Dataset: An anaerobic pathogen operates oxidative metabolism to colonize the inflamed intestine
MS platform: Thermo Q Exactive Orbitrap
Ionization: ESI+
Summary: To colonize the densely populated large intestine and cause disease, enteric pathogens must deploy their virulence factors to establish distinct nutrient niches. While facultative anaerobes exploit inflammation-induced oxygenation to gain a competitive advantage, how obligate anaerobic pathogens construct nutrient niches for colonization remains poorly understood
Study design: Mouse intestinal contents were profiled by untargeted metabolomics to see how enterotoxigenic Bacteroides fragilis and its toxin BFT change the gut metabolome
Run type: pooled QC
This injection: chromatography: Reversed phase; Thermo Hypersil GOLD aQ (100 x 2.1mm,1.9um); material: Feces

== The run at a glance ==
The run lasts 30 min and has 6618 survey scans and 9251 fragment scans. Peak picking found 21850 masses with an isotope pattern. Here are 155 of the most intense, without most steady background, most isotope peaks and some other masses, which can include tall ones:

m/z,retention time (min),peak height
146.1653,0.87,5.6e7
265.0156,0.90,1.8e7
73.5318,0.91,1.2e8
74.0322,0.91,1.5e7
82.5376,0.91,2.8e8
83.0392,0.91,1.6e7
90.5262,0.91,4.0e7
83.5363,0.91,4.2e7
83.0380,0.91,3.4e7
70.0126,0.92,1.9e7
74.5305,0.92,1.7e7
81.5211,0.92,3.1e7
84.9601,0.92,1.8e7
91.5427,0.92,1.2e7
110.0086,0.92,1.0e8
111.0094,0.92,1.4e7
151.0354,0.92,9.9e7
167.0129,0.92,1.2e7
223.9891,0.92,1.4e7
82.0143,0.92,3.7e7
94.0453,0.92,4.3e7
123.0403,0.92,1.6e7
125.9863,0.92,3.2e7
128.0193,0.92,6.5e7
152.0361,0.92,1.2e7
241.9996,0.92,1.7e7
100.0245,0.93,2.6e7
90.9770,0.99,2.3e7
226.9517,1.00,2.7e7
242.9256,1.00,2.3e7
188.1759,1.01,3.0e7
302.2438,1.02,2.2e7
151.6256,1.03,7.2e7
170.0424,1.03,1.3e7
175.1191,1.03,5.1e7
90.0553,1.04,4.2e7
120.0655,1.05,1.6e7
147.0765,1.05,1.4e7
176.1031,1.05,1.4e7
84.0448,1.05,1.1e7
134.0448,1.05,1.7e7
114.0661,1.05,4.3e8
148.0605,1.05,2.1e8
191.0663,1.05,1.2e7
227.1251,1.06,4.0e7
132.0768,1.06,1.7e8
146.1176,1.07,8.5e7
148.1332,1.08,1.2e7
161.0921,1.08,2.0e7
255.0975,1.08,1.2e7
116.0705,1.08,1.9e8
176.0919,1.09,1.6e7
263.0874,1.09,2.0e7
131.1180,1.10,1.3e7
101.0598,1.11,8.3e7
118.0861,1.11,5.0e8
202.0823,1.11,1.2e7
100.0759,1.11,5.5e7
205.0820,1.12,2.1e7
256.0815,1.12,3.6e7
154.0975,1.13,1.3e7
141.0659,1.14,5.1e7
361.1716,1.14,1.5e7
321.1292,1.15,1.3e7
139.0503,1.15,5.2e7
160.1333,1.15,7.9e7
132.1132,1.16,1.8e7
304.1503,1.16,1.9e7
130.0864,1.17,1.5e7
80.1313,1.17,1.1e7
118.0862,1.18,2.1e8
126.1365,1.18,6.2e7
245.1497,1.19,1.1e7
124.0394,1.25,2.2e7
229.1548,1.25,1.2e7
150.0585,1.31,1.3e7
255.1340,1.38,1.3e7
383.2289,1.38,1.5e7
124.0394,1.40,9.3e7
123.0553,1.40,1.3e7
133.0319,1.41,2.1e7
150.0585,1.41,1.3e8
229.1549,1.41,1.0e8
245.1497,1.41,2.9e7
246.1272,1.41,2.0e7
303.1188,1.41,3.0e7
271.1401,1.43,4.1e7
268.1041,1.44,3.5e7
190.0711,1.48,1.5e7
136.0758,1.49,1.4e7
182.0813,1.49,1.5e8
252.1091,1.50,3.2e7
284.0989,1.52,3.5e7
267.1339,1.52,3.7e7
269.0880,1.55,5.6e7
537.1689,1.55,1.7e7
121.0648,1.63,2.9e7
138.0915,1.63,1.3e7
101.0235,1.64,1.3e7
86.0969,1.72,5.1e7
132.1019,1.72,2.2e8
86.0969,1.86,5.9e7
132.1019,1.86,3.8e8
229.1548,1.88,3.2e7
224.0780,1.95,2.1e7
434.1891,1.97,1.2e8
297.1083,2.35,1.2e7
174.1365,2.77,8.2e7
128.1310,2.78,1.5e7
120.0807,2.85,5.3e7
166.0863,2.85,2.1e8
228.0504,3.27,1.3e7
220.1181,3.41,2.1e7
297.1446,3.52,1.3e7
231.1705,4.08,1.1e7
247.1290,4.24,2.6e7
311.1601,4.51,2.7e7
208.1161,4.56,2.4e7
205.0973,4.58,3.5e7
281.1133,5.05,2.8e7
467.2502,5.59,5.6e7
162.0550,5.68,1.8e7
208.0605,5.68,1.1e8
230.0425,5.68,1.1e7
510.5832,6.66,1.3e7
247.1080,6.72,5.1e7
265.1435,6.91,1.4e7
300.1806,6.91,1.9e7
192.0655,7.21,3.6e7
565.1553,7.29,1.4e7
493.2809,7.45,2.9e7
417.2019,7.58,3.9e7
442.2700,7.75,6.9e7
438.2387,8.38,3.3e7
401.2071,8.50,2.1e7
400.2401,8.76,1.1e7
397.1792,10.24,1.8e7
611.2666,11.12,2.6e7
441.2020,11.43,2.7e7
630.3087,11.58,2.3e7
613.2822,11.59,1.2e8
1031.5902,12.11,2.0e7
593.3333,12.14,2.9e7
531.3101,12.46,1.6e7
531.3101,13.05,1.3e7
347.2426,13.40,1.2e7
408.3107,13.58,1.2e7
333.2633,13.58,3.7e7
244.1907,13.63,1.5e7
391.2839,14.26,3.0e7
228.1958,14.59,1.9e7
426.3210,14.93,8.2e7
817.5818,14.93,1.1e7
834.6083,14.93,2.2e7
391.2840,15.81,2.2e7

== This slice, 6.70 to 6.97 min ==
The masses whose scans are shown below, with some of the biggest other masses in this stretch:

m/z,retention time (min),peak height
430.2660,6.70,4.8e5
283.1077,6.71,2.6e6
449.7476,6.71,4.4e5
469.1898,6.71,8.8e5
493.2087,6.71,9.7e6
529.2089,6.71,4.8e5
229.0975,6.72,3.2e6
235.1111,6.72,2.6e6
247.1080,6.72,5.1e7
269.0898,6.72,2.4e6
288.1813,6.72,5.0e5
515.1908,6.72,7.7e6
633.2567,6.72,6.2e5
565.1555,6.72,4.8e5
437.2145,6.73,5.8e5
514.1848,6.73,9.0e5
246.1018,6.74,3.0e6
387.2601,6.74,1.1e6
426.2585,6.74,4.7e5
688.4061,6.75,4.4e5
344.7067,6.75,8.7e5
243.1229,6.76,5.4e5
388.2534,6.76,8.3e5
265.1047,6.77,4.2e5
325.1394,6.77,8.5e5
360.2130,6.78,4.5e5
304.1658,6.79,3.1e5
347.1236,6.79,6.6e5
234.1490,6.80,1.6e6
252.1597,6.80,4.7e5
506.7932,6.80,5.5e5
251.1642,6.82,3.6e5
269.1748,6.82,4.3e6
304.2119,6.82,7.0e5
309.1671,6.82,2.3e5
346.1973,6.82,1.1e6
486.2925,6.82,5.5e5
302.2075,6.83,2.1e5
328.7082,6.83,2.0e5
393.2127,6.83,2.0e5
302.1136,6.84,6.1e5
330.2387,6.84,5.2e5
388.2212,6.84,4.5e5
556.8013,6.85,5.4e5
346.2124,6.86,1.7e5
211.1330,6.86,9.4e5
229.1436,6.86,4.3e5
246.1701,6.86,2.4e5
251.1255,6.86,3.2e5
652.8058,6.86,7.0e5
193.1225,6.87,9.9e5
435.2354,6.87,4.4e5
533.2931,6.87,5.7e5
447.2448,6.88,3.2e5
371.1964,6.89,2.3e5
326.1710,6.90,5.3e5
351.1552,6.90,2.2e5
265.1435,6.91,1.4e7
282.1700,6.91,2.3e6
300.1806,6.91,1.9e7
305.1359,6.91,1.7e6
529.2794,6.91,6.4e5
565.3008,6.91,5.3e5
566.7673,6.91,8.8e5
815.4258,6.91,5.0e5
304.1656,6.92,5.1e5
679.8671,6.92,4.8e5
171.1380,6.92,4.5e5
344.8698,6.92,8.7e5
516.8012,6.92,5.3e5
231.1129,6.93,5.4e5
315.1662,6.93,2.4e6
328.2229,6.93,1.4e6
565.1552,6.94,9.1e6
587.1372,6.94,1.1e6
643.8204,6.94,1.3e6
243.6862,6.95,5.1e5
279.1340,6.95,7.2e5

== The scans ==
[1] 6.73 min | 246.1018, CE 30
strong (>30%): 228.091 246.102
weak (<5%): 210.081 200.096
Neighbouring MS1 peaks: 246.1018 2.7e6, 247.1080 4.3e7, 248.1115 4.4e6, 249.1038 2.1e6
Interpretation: Mass differences fit H2O to 228.091.

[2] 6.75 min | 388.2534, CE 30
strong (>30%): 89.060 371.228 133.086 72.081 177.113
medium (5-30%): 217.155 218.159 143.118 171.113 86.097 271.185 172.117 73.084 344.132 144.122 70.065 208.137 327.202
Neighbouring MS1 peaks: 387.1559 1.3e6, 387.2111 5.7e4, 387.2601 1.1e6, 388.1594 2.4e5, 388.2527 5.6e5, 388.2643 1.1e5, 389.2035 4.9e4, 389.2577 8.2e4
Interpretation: Ion formula C16H38NO9+; adduct and structure open. Class: Organooxygen compounds. This scan alone may not settle the call.
Assigned peaks:
371.228 = C16H35O9+ (NH3 lost)
327.202 = C14H31O8+ (C2H7NO lost)
177.113 = C8H17O4+
133.086 = C6H13O3+
89.060 = C4H9O2+

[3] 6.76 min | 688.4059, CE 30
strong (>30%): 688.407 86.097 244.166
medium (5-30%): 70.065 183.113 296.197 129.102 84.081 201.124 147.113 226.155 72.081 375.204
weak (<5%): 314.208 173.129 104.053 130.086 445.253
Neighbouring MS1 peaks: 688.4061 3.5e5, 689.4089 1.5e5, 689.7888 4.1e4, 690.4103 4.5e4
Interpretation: Ion formula probably C31H58N7O8S+.
Ranked candidates for C31H57N7O8S [M+H]+:
CCC(C)C(NC(=O)C(NC(=O)C(N)C(C)C)C(C)O)C(=O)NC(CCSC)C(=O)N1CCCC1C(=O)NC(CCCCN)C(=O)O (0.21)
not listed (0.79)
Assigned peaks:
688.407 = precursor
314.208 = C15H28N3O4+
296.197 = C15H26N3O3+
244.166 = C11H22N3O3+
226.155 = C11H20N3O2+
201.124 = C9H17N2O3+
183.113 = C9H15N2O2+
173.129 = C8H17N2O2+
147.113 = C6H15N2O2+
130.086 = C6H12NO2+
129.102 = C6H13N2O+
104.053 = C4H10NS+
86.097 = C5H12N+
84.081 = C5H10N+
72.081 = C4H10N+
70.065 = C4H8N+

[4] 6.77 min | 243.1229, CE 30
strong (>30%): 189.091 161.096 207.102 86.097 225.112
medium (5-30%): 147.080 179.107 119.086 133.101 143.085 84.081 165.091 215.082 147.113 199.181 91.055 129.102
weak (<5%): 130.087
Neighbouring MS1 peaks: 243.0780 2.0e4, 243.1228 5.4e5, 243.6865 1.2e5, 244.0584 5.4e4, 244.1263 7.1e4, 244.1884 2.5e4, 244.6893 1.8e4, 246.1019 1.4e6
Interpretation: Mass differences fit H2O to 225.112, 2 H2O to 207.102, 3 H2O to 189.091, CH2O2 + H2O to 179.107. Small ions: 147.113 C6H15N2O2+, 133.101 C10H13+, 119.086 C9H11+, 91.055 C7H7+, 86.097 C5H12N+, 84.081 C5H10N+. Often a marker: 86.097 (leucine or isoleucine immonium); isomers are possible.

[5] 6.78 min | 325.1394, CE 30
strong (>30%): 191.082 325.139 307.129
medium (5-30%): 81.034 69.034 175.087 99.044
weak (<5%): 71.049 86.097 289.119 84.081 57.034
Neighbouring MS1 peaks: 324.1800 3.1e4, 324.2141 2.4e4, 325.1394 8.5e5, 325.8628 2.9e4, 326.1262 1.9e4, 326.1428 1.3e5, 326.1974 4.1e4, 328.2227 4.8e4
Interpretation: [M+H]+ of C15H20N2O6, probably Quinoxalinedione + 2Methyl +, Cc1cc2[nH]c(=O)c(=O)n(CC(O)C(O)C(O)CO)c2cc1C. Class: Diazanaphthalenes.
Ranked candidates for C15H20N2O6 [M+H]+:
Quinoxalinedione + 2Methyl +, Cc1cc2[nH]c(=O)c(=O)n(CC(O)C(O)C(O)CO)c2cc1C (0.84)
not listed (0.16)
Assigned peaks:
325.139 = precursor
307.129 = C15H19N2O5+ (H2O lost)
191.082 = C10H11N2O2+ from *n1c(=O)c(=O)[nH]c2cc(C)c(C)cc21
175.087 = C10H11N2O+ (C5H10O5 lost)
99.044 = C5H7O2+
81.034 = C5H5O+
71.049 = C4H7O+
69.034 = C4H5O+

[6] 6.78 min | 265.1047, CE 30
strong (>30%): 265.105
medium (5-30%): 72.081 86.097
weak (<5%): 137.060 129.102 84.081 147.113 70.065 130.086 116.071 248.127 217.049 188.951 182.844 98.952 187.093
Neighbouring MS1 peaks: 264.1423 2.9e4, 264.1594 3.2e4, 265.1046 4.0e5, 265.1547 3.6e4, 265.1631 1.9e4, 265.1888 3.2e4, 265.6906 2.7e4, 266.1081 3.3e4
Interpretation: Small ions: 147.113 C6H15N2O2+, 137.060 C8H9O2+, 130.086 C6H12NO2+, 129.102 C6H13N2O+, 116.071 C5H10NO2+, 86.097 C5H12N+, 84.081 C5H10N+, 72.081 C4H10N+, 70.065 C4H8N+. Often a marker: 86.097 (leucine or isoleucine immonium), 84.081 (lysine or pipecolate immonium), 70.065 (proline immonium); isomers are possible.

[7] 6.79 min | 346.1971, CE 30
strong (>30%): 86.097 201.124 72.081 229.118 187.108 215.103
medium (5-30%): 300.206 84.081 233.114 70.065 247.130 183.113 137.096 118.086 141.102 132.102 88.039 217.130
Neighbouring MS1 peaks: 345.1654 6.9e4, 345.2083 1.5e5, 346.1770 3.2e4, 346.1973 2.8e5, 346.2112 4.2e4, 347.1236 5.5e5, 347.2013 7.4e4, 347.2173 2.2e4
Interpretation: [M+H]+ of C15H27N3O6; a weak lead is Ile-Asp-Val, CCC(C)C(N)C(=O)NC(CC(=O)O)C(=O)NC(C(=O)O)C(C)C or something close to it. Class: Polypeptides.
Ranked candidates for C15H27N3O6 [M+H]+:
Ile-Asp-Val, CCC(C)C(N)C(=O)NC(CC(=O)O)C(=O)NC(C(=O)O)C(C)C (0.46)
Leu-Asp-Val, CC(C)CC(N)C(=O)NC(CC(=O)O)C(=O)NC(C(=O)O)C(C)C (0.17)
not listed (0.37)
Assigned peaks:
247.130 = C10H19N2O5+ (C5H9NO lost)
233.114 = C9H17N2O5+ (C6H11NO lost)
229.118 = C10H17N2O4+ (C5H11NO2 lost)
215.103 = C9H15N2O4+ (C6H13NO2 lost)
201.124 = C9H17N2O3+ (C6H11NO3 lost)
187.108 = C8H15N2O3+ (C7H13NO3 lost)
183.113 = C9H15N2O2+ (C6H13NO4 lost)
141.102 = C7H13N2O+
137.096 = C9H13O+
132.102 = C6H14NO2+
118.086 = C5H12NO2+
88.039 = C3H6NO2+
86.097 = C5H12N+
84.081 = C5H10N+
72.081 = C4H10N+
70.065 = C4H8N+

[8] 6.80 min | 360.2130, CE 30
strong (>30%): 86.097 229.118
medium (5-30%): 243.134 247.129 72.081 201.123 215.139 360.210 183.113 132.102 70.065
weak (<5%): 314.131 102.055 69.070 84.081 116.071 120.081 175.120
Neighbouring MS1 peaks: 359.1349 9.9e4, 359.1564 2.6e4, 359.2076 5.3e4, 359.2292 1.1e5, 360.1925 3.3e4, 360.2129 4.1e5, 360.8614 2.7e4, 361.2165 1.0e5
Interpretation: Level 3: related to the [M+H]+ ion of Leu-Glu, CC(C)CC(N)C(=O)NC(CCC(=O)O)C(=O)O, with +C5H9NO (+99.0684 Da). 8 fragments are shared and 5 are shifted. That gives C16H29N3O6 ([M+H]+). The link is tentative.
Assigned peaks:
360.210 = precursor
247.129 = C10H19N2O5+ (C6H11NO lost)
243.134 = C11H19N2O4+ (C5H11NO2 lost)
229.118 = C10H17N2O4+ (C6H13NO2 lost)
215.139 = C10H19N2O3+ (C6H11NO3 lost)
201.123 = C9H17N2O3+ (C7H13NO3 lost)
183.113 = C9H15N2O2+ (C7H15NO4 lost)
116.071 = C5H10NO2+
102.055 = C4H8NO2+
86.097 = C5H12N+
84.081 = C5H10N+
72.081 = C4H10N+
70.065 = C4H8N+
69.070 = C5H9+

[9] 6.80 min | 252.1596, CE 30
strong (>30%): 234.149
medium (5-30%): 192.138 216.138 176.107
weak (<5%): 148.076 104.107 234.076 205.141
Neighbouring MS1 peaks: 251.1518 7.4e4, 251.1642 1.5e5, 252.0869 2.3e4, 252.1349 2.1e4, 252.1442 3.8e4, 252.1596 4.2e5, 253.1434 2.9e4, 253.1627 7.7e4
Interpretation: Ion C14H22NO3+, likely [M+H]+ of C14H21NO3; structure open.
Assigned peaks:
234.149 = C14H20NO2+ (H2O lost)
216.138 = C14H18NO+ (2 H2O lost)
192.138 = C12H18NO+ (C2H4O2 lost)
176.107 = C11H14NO+ (C3H8O2 lost)
148.076 = C9H10NO+ (C5H12O2 lost)

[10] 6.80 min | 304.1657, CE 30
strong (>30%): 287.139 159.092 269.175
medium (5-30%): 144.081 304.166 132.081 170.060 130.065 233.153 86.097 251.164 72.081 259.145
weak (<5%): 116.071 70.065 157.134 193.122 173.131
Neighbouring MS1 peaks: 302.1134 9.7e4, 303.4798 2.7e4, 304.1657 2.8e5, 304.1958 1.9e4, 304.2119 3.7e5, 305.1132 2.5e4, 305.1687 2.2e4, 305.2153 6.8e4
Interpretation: Likely tryptophylvaline, CC(C)C(NC(=O)C(N)Cc1c[nH]c2ccccc12)C(=O)O or a close isomer (C16H21N3O3, [M+H]+). Class: Carboxylic acids and derivatives. The spectrum may be mixed.
Assigned peaks:
304.166 = precursor
287.139 = C16H19N2O3+ (NH3 lost)
259.145 = C15H19N2O2+ (CH3NO lost)
251.164 = C13H21N3O2+•
233.153 = C15H21O2+ (CHN3O lost)
170.060 = C11H8NO+ (C5H14N2O2 lost)
159.092 = C10H11N2+ (C6H11NO3 lost)
144.081 = C10H10N+ (C6H12N2O3 lost)
132.081 = C9H10N+ (C7H12N2O3 lost)
130.065 = C9H8N+ (C7H14N2O3 lost)
116.071 = C5H10NO2+ (C11H12N2O lost)
86.097 = C5H12N+
72.081 = C4H10N+
70.065 = C4H8N+

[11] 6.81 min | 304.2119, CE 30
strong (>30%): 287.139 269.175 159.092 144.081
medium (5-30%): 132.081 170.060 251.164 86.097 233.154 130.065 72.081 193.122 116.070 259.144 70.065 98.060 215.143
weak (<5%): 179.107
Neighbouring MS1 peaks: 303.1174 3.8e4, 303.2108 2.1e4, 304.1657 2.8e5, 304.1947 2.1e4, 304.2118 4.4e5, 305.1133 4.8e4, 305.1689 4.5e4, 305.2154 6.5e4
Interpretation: Ion formula probably C15H30NO5+.
Assigned peaks:
269.175 = C15H25O4+ (H2O + NH3 lost)
251.164 = C15H23O3+ (2 H2O + NH3 lost)
233.154 = C15H21O2+
215.143 = C15H19O+
193.122 = C12H17O2+

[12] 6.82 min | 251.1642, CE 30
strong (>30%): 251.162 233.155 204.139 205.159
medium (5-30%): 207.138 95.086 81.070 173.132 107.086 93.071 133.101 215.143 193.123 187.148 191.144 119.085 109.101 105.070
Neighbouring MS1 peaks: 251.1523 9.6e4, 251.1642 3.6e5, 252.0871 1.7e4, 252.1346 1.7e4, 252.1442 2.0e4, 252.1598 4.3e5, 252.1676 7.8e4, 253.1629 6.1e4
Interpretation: Appears at about the same time as scan 11, and together they fit one molecule, C15H26O5, as [M+NH4]+ there and [M+H-2H2O]+ here. Going by this scan only: Mass differences fit H2O to 233.155, 2 H2O to 215.143, CH2O2 to 205.159, CH2O2 + H2O to 187.148. Small ions: 173.132 C13H17+, 133.101 C10H13+, 119.085 C9H11+, 109.101 C8H13+, 107.086 C8H11+, 105.070 C8H9+, 95.086 C7H11+, 81.070 C6H9+.

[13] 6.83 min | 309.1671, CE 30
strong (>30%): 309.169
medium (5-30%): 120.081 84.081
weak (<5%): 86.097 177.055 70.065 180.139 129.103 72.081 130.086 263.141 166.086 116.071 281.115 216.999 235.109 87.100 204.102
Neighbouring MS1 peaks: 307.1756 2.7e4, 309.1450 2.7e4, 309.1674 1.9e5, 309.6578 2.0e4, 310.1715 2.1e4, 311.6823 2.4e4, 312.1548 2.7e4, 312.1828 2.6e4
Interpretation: Appears at about the same time as scan 11, and the two masses fit one molecule, C15H26O5, as [M+NH4]+ there and [M+Na]+ here. From this scan alone: Mass differences fit C6H12O6 to 129.103. Small ions: 130.086 C6H12NO2+, 129.103 C6H13N2O+, 120.081 C8H10N+, 116.071 C5H10NO2+, 86.097 C5H12N+, 84.081 C5H10N+, 72.081 C4H10N+, 70.065 C4H8N+. Often a marker: 120.081 (phenylalanine immonium), 86.097 (leucine or isoleucine immonium), 84.081 (lysine or pipecolate immonium); isomers are possible.

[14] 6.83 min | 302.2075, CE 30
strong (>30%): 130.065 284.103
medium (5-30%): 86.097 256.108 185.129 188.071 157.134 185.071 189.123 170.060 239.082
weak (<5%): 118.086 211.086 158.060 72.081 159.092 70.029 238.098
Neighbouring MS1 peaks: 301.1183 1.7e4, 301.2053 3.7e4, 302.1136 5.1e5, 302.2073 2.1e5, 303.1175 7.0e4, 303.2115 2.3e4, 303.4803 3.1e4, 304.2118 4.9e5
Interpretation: Ion C14H28N3O4+, likely [M+H]+ of C14H27N3O4; structure open. This scan alone may not settle the call. The spectrum may be mixed.
Ranked candidates for C14H27N3O4 [M+H]+:
Ala-Val-Ile, CCC(C)C(NC(=O)C(NC(=O)C(C)N)C(C)C)C(=O)O (0.16)
Ala-Val-Leu, CC(C)CC(NC(=O)C(NC(=O)C(C)N)C(C)C)C(=O)O (0.11)
not listed (0.73)
Assigned peaks:
189.123 = C8H17N2O3+ (C6H11NO lost)
185.129 = C9H17N2O2+ (C5H11NO2 lost)
157.134 = C8H17N2O+ (C6H11NO3 lost)
130.065 = C9H8N+
118.086 = C5H12NO2+ (C9H16N2O2 lost)
86.097 = C5H12N+

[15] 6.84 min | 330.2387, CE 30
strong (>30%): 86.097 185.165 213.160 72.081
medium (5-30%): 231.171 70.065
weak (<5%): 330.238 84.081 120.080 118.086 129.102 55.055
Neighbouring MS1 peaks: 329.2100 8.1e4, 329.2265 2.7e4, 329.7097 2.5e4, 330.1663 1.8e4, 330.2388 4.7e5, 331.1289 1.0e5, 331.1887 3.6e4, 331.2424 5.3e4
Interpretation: Ion C16H32N3O4+, likely [M+H]+ of C16H31N3O4; structure open.
Ranked candidates for C16H31N3O4 [M+H]+:
Leu-Val-Val, CC(C)CC(N)C(=O)NC(C(=O)NC(C(=O)O)C(C)C)C(C)C (0.11)
Ile-Val-Val, CCC(C)C(N)C(=O)NC(C(=O)NC(C(=O)O)C(C)C)C(C)C (0.05)
Val-Ile-Val, CCC(C)C(NC(=O)C(N)C(C)C)C(=O)NC(C(=O)O)C(C)C (0.05)
Val-Leu-Val, CC(C)CC(NC(=O)C(N)C(C)C)C(=O)NC(C(=O)O)C(C)C (0.03)
not listed (0.76)
Assigned peaks:
330.238 = precursor
231.171 = C11H23N2O3+ (C5H9NO lost)
213.160 = C11H21N2O2+ (C5H11NO2 lost)
185.165 = C10H21N2O+ (C6H11NO3 lost)
86.097 = C5H12N+
84.081 = C5H10N+
72.081 = C4H10N+
70.065 = C4H8N+

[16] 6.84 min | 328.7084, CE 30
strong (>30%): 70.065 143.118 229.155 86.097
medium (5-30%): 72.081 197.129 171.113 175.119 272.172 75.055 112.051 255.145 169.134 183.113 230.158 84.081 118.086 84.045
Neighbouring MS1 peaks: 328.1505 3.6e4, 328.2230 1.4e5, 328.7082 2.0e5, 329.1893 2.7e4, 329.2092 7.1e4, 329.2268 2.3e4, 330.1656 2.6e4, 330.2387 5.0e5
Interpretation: Small ions: 118.086 C5H12NO2+, 112.051 C4H6N3O+, 86.097 C5H12N+, 84.081 C5H10N+, 84.045 C4H6NO+, 75.055 C2H7N2O+, 72.081 C4H10N+, 70.065 C4H8N+. Often a marker: 86.097 (leucine or isoleucine immonium), 70.065 (proline immonium); isomers are possible. The spectrum may be mixed.

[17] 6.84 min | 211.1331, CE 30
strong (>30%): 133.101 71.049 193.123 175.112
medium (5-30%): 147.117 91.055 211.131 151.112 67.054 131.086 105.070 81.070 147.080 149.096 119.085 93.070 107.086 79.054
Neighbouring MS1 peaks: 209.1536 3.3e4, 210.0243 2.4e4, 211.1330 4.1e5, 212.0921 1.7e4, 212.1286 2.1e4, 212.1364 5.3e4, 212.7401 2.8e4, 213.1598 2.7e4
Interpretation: Ion formula C12H19O3+; adduct and structure open.
Assigned peaks:
211.131 = precursor
193.123 = C12H17O2+ (H2O lost)
175.112 = C12H15O+ (2 H2O lost)
151.112 = C10H15O+ (C2H4O2 lost)
149.096 = C10H13O+ (C2H6O2 lost)
147.117 = C11H15+ (CH2O2 + H2O lost)
147.080 = C10H11O+
133.101 = C10H13+ (C2H6O3 lost)
131.086 = C10H11+
119.085 = C9H11+ (C3H8O3 lost)
107.086 = C8H11+ (C4H8O3 lost)
105.070 = C8H9+ (C4H10O3 lost)
93.070 = C7H9+ (C5H10O3 lost)
91.055 = C7H7+ (C5H12O3 lost)
81.070 = C6H9+ (C6H10O3 lost)
79.054 = C6H7+ (C6H12O3 lost)
71.049 = C4H7O+ (C8H12O2 lost)
67.054 = C5H7+ (C7H12O3 lost)

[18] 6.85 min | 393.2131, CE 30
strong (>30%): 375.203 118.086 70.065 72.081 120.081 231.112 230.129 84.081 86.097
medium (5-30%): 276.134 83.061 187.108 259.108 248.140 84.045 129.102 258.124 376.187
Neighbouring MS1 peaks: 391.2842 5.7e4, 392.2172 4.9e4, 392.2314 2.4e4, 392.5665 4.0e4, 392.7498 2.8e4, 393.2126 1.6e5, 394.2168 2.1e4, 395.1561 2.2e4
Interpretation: Likely Gln-Phe-Val, CC(C)C(NC(=O)C(Cc1ccccc1)NC(=O)C(N)CCC(N)=O)C(=O)O or a close isomer (C19H28N4O5, [M+H]+).
Assigned peaks:
376.187 = C19H26N3O5+ (NH3 lost)
375.203 = C19H27N4O4+ (H2O lost)
276.134 = C14H18N3O3+ (C5H11NO2 lost)
259.108 = C14H15N2O3+ (C5H14N2O2 lost)
258.124 = C14H16N3O2+ (C5H13NO3 lost)
248.140 = C13H18N3O2+ (C6H11NO3 lost)
231.112 = C13H15N2O2+ (C6H14N2O3 lost)
230.129 = C13H16N3O+ (C6H13NO4 lost)
187.108 = C8H15N2O3+
129.102 = C6H13N2O+
120.081 = C8H10N+
118.086 = C5H12NO2+
86.097 = C5H12N+
84.081 = C5H10N+
84.045 = C4H6NO+
83.061 = C4H7N2+
72.081 = C4H10N+
70.065 = C4H8N+

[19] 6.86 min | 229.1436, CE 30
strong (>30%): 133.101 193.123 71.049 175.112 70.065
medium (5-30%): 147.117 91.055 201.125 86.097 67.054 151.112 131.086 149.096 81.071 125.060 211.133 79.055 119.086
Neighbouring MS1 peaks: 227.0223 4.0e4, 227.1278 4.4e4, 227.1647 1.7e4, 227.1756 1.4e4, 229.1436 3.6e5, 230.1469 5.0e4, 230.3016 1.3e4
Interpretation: Mass differences fit 2 H2O to 193.123, 3 H2O to 175.112. Small ions: 125.060 C7H9O2+, 79.055 C6H7+, 71.049 C4H7O+, 70.065 C4H8N+, 67.054 C5H7+. Often a marker: 70.065 (proline immonium); isomers are possible.

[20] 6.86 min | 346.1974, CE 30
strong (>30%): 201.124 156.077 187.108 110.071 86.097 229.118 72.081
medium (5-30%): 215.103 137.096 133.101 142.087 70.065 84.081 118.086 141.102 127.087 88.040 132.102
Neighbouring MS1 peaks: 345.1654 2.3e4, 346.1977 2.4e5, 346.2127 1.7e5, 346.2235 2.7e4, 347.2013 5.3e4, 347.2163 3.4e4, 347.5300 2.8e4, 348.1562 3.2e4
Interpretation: Ion C15H28N3O6+, likely [M+H]+ of C15H27N3O6; structure open.
Assigned peaks:
229.118 = C10H17N2O4+ (C5H11NO2 lost)
215.103 = C9H15N2O4+ (C6H13NO2 lost)
201.124 = C9H17N2O3+ (C6H11NO3 lost)
187.108 = C8H15N2O3+ (C7H13NO3 lost)
156.077 = C6H10N3O2+ (C9H18O4 lost)
142.087 = C7H12NO2+
141.102 = C7H13N2O+
137.096 = C9H13O+
133.101 = C10H13+
132.102 = C6H14NO2+
127.087 = C6H11N2O+
118.086 = C5H12NO2+
110.071 = C5H8N3+
88.040 = C3H6NO2+
86.097 = C5H12N+
84.081 = C5H10N+
72.081 = C4H10N+
70.065 = C4H8N+

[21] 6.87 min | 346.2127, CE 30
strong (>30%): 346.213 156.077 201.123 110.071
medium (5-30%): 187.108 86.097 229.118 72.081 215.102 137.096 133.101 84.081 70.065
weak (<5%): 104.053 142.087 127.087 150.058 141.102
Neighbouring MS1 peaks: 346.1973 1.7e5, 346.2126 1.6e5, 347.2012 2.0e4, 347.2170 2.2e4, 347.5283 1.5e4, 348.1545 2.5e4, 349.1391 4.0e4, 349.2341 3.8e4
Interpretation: Tentative formulas, best first: C19H28N3O3+, score 0.56. The first would be C19H27N3O3 as [M+H]+. If C19H28N3O3+: assigned product ions: 201.123 C9H17N2O3+, 187.108 C8H15N2O3+, 156.077 C6H10N3O2+, 142.087 C7H12NO2+, 141.102 C7H13N2O+, 137.096 C9H13O+, 133.101 C10H13+, 127.087 C6H11N2O+, 110.071 C5H8N3+, 86.097 C5H12N+, 84.081 C5H10N+, 72.081 C4H10N+, 70.065 C4H8N+. The spectrum may be mixed.

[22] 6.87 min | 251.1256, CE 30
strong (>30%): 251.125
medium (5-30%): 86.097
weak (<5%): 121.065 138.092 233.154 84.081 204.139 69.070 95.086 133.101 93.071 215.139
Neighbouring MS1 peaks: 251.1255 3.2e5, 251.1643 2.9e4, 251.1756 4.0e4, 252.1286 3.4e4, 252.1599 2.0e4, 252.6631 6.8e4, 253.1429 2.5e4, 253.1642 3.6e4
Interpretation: Small ions: 95.086 C7H11+, 86.097 C5H12N+, 84.081 C5H10N+, 69.070 C5H9+. Often a marker: 86.097 (leucine or isoleucine immonium), 84.081 (lysine or pipecolate immonium); isomers are possible.

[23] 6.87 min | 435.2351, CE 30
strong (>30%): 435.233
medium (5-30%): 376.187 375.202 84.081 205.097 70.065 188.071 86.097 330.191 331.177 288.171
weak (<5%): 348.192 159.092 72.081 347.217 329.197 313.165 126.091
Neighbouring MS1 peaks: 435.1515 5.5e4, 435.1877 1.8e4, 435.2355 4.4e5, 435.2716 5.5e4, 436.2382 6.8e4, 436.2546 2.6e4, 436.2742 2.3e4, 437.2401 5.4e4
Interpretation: Small ions: 159.092 C10H11N2+, 126.091 C7H12NO+, 86.097 C5H12N+, 84.081 C5H10N+, 72.081 C4H10N+, 70.065 C4H8N+. Often a marker: 159.092 (tryptophan immonium), 86.097 (leucine or isoleucine immonium), 84.081 (lysine or pipecolate immonium); isomers are possible. Tentative formulas, best first: C20H31N6O5+, score 0.15.

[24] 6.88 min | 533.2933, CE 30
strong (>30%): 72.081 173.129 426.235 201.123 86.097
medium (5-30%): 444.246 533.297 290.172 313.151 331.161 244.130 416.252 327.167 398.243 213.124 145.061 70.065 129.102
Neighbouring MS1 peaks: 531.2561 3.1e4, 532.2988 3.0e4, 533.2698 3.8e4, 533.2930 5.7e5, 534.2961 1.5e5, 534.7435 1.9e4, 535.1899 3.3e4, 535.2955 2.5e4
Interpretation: Ion formula probably C22H41N6O9+.
Assigned peaks:
533.297 = precursor
444.246 = C19H34N5O7+ (C3H7NO2 lost)
426.235 = C19H32N5O6+ (C3H9NO3 lost)
398.243 = C21H30N6O2+•
331.161 = C13H23N4O6+
327.167 = C14H23N4O5+
313.151 = C13H21N4O5+
290.172 = C12H24N3O5+
244.130 = C10H18N3O4+
213.124 = C10H17N2O3+
201.123 = C9H17N2O3+
173.129 = C8H17N2O2+
145.061 = C5H9N2O3+
129.102 = C6H13N2O+
86.097 = C5H12N+
72.081 = C4H10N+
70.065 = C4H8N+

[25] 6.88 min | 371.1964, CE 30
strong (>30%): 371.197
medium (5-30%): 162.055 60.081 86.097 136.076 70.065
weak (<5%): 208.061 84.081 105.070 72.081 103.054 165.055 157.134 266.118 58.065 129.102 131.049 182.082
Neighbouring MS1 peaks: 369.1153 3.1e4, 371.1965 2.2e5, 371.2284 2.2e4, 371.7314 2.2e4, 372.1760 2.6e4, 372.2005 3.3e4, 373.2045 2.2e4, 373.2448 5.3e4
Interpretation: Ion C21H27N2O4+, likely [M]+ of C21H27N2O4; structure open.
Ranked candidates for C21H27N2O4 [M]+:
C[N+](C)(C)C(Cc1ccccc1)C(=O)NC(Cc1ccc(O)cc1)C(=O)O (in silico) (0.19)
not listed (0.81)
Assigned peaks:
371.197 = precursor
266.118 = C17H16NO2+ (C4H11NO2 lost)
208.061 = C10H10NO4+ (C11H17N lost)
182.082 = C9H12NO3+ (C12H15NO lost)
165.055 = C9H9O3+
162.055 = C9H8NO2+
157.134 = C8H17N2O+
136.076 = C8H10NO+
131.049 = C9H7O+
129.102 = C6H13N2O+
105.070 = C8H9+
103.054 = C8H7+
86.097 = C5H12N+
84.081 = C5H10N+
72.081 = C4H10N+
70.065 = C4H8N+
60.081 = C3H10N+
58.065 = C3H8N+

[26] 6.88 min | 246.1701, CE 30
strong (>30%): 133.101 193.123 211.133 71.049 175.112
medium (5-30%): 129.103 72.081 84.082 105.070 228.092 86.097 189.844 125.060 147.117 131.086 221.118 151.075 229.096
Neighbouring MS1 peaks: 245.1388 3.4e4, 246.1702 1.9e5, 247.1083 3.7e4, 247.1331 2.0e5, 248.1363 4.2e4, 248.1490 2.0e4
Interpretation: Ion formula C12H24NO4+; adduct and structure open.
Assigned peaks:
211.133 = C12H19O3+ (H2O + NH3 lost)
193.123 = C12H17O2+ (2 H2O + NH3 lost)
175.112 = C12H15O+
151.075 = C9H11O2+
147.117 = C11H15+
133.101 = C10H13+
131.086 = C10H11+
125.060 = C7H9O2+
105.070 = C8H9+
71.049 = C4H7O+ (C8H17NO3 lost)

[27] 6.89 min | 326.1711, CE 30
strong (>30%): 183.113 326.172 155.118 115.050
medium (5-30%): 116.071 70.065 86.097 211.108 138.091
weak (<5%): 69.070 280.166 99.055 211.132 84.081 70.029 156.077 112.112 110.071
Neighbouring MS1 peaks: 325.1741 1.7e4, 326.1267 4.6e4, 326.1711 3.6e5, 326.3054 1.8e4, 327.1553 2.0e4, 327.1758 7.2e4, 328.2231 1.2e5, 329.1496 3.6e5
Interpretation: Ion formula probably C15H24N3O5+. This spectrum alone may not be enough to confirm it.
Ranked candidates:
CC(C)C(NC(=O)C1CCC(=O)N1)C(=O)N1CCCC1C(=O)O as [M+H]+ (in silico) (0.11)
Glu-Val-Pro, CC(C)C(NC(=O)C(N)CCC(=O)O)C(=O)N1CCCC1C(=O)O as [M+H-H2O]+ (0.05)
not listed (0.84)
Assigned peaks:
326.172 = precursor
211.108 = C10H15N2O3+ (C5H9NO2 lost)
183.113 = C9H15N2O2+ (C6H9NO3 lost)
155.118 = C8H15N2O+ (C7H9NO4 lost)
138.091 = C8H12NO+ (C7H12N2O4 lost)
116.071 = C5H10NO2+
115.050 = C4H7N2O2+
86.097 = C5H12N+
70.065 = C4H8N+
69.070 = C5H9+

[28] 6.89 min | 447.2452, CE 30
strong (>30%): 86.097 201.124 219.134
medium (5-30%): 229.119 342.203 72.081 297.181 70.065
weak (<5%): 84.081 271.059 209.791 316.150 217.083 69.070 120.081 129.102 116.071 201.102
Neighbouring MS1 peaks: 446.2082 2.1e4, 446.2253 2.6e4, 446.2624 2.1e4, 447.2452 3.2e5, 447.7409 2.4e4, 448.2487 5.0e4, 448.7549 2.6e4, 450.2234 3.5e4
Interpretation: [M+H]+ of C19H34N4O8; a weak lead is Asp-Leu-Leu-Ser, CC(C)CC(NC(=O)C(N)CC(=O)O)C(=O)NC(CC(C)C)C(=O)NC(CO)C(=O)O or something close to it. Class: Polypeptides.
Assigned peaks:
342.203 = C16H28N3O5+ (C3H7NO3 lost)
297.181 = C15H25N2O4+ (C4H10N2O4 lost)
229.119 = C10H17N2O4+
219.134 = C9H19N2O4+
201.124 = C9H17N2O3+
86.097 = C5H12N+
84.081 = C5H10N+
72.081 = C4H10N+
70.065 = C4H8N+

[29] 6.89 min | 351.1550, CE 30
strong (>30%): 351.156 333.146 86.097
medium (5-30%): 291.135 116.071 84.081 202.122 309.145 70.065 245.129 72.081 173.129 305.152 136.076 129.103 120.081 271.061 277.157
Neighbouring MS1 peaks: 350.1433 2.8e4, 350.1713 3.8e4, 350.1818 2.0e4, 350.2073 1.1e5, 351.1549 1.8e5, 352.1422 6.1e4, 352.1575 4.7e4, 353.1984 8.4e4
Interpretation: Ion C17H23N2O6+, likely [M+H]+ of C17H22N2O6; structure open.
Assigned peaks:
351.156 = precursor
309.145 = C15H21N2O5+ (C2H2O lost)
291.135 = C15H19N2O4+ (C2H4O2 lost)
245.129 = C14H17N2O2+ (C3H6O4 lost)
202.122 = C13H16NO+ (C4H7NO5 lost)
173.129 = C8H17N2O2+ (C9H6O4 lost)
136.076 = C8H10NO+
129.103 = C6H13N2O+
120.081 = C8H10N+
116.071 = C5H10NO2+
86.097 = C5H12N+
84.081 = C5H10N+
72.081 = C4H10N+
70.065 = C4H8N+

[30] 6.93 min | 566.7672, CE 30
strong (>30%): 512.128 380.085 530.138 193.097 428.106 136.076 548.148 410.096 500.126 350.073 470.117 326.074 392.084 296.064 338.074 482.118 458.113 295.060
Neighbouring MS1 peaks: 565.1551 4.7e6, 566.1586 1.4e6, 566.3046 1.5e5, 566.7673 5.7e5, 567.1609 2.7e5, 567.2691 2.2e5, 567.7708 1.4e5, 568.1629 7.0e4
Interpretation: Small ions: 136.076 C8H10NO+. Often a marker: 136.076 (tyrosine immonium); isomers are possible. The spectrum may be mixed.

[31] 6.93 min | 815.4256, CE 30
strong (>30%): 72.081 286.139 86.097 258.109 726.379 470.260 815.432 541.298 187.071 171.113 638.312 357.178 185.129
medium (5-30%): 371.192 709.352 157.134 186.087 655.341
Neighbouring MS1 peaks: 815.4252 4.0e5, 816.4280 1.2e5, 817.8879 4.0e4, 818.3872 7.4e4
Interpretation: Small ions: 171.113 C8H15N2O2+, 157.134 C8H17N2O+, 72.081 C4H10N+.

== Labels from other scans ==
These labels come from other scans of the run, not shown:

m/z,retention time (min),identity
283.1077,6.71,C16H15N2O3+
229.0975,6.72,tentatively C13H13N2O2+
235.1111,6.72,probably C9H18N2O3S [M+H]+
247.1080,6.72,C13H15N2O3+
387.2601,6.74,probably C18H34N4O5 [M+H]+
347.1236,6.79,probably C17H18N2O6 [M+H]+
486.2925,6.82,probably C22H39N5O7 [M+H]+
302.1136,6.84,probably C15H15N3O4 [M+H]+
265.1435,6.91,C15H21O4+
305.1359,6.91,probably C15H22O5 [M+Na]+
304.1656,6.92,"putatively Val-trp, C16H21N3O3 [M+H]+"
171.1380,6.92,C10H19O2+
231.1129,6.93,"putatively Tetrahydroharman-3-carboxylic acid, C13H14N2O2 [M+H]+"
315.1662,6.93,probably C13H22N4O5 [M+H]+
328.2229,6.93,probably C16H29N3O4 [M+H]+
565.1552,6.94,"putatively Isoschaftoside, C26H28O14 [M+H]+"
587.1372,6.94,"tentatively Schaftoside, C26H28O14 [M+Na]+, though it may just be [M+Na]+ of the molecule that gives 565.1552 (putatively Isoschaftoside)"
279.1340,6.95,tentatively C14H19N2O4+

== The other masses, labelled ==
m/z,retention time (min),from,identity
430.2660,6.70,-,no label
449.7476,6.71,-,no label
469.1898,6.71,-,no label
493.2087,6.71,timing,probably [2M+H]+ of the molecule that gives 247.1080 (C13H14N2O3)
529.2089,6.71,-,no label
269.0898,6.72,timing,probably [M+Na]+ of the molecule that gives 247.1080 (C13H14N2O3)
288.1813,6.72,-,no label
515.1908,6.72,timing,probably [2M+Na]+ of the molecule that gives 247.1080 (C13H14N2O3)
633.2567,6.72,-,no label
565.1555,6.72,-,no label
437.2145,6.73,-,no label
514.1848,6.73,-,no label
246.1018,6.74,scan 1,no label
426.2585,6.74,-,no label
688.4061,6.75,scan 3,tentatively C31H58N7O8S+
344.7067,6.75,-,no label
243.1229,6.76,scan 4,no label
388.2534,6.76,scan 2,probably C16H38NO9+
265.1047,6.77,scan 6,no label
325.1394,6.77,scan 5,"likely Quinoxalinedione + 2Methyl +, C15H20N2O6 [M+H]+"
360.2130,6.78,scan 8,probably C16H29N3O6 [M+H]+
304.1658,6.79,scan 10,"likely tryptophylvaline or an isomer, C16H21N3O3 [M+H]+ (the spectrum may be mixed)"
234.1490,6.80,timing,probably [M+H-H2O]+ of the molecule that gives 252.1597 (C14H21NO3)
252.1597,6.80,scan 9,probably C14H21NO3 [M+H]+
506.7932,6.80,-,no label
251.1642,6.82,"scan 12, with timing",probably [M+H-2H2O]+ of the molecule that gives 304.2119 (tentatively C15H26O5)
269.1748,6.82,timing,probably [M+H-H2O]+ of the molecule that gives 304.2119 (tentatively C15H26O5)
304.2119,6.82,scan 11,"tentatively C15H30NO5+, which with 309.1671, 269.1748 and 251.1642 fits [M+NH4]+ of C15H26O5"
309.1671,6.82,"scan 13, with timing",probably [M+Na]+ of the molecule that gives 304.2119 (tentatively C15H26O5)
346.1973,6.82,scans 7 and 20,"tentatively Ile-Asp-Val or an isomer, C15H27N3O6 [M+H]+"
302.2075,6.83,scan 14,probably C14H27N3O4 [M+H]+ (the spectrum may be mixed)
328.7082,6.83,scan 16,no label
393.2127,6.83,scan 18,"likely Gln-Phe-Val or an isomer, C19H28N4O5 [M+H]+"
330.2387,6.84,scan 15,probably C16H31N3O4 [M+H]+
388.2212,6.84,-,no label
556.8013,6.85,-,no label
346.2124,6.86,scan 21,no label
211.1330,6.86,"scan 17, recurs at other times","C12H19O3+ (perhaps background, or a peak's tail)"
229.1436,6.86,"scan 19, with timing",probably [M+H]+ of the molecule that gives 246.1701 (C12H20O4)
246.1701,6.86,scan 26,"C12H24NO4+, which with 229.1436, 251.1255 and 193.1225 fits [M+NH4]+ of C12H20O4"
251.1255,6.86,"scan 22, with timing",probably [M+Na]+ of the molecule that gives 246.1701 (C12H20O4)
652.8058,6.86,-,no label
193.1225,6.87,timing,probably [M+H-2H2O]+ of the molecule that gives 246.1701 (C12H20O4)
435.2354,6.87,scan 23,no label
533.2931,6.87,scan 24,tentatively C22H41N6O9+
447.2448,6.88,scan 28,"tentatively Asp-Leu-Leu-Ser or an isomer, C19H34N4O8 [M+H]+"
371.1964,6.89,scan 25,probably C21H27N2O4 [M]+
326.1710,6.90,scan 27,tentatively C15H24N3O5+
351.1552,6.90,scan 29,probably C17H22N2O6 [M+H]+
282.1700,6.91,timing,probably [M+NH4]+ of the molecule that gives 265.1435 (C15H20O4)
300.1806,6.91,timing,probably [M+NH4]+ of the molecule that gives 305.1359 (C15H22O5)
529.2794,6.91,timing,probably [2M+H]+ of the molecule that gives 265.1435 (C15H20O4)
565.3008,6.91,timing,probably [2M+H]+ of the molecule that gives 305.1359 (C15H22O5)
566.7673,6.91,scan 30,no label
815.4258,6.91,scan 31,no label
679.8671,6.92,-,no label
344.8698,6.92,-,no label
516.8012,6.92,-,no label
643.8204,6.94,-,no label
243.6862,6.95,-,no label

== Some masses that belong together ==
- At 6.72 min, 4 masses probably come from one molecule, C13H14N2O3: 247.1080 [M+H]+, 269.0898 [M+Na]+, 493.2087 [2M+H]+ and 515.1908 [2M+Na]+.
- At 6.80 min, 2 masses probably come from one molecule, C14H21NO3: 252.1597 [M+H]+ and 234.1490 [M+H-H2O]+.
- At 6.82 min, 4 masses probably come from one molecule, C15H26O5: 304.2119 [M+NH4]+, 309.1671 [M+Na]+, 269.1748 [M+H-H2O]+ and 251.1642 [M+H-2H2O]+.
- At 6.86 min, 4 masses probably come from one molecule, C12H20O4: 246.1701 [M+NH4]+, 229.1436 [M+H]+, 251.1255 [M+Na]+ and 193.1225 [M+H-2H2O]+.
- At 6.91 min, 3 masses probably come from one molecule, C15H22O5: 305.1359 [M+Na]+, 300.1806 [M+NH4]+ and 565.3008 [2M+H]+.
- At 6.91 min, 3 masses probably come from one molecule, C15H20O4: 265.1435 [M+H]+, 282.1700 [M+NH4]+ and 529.2794 [2M+H]+.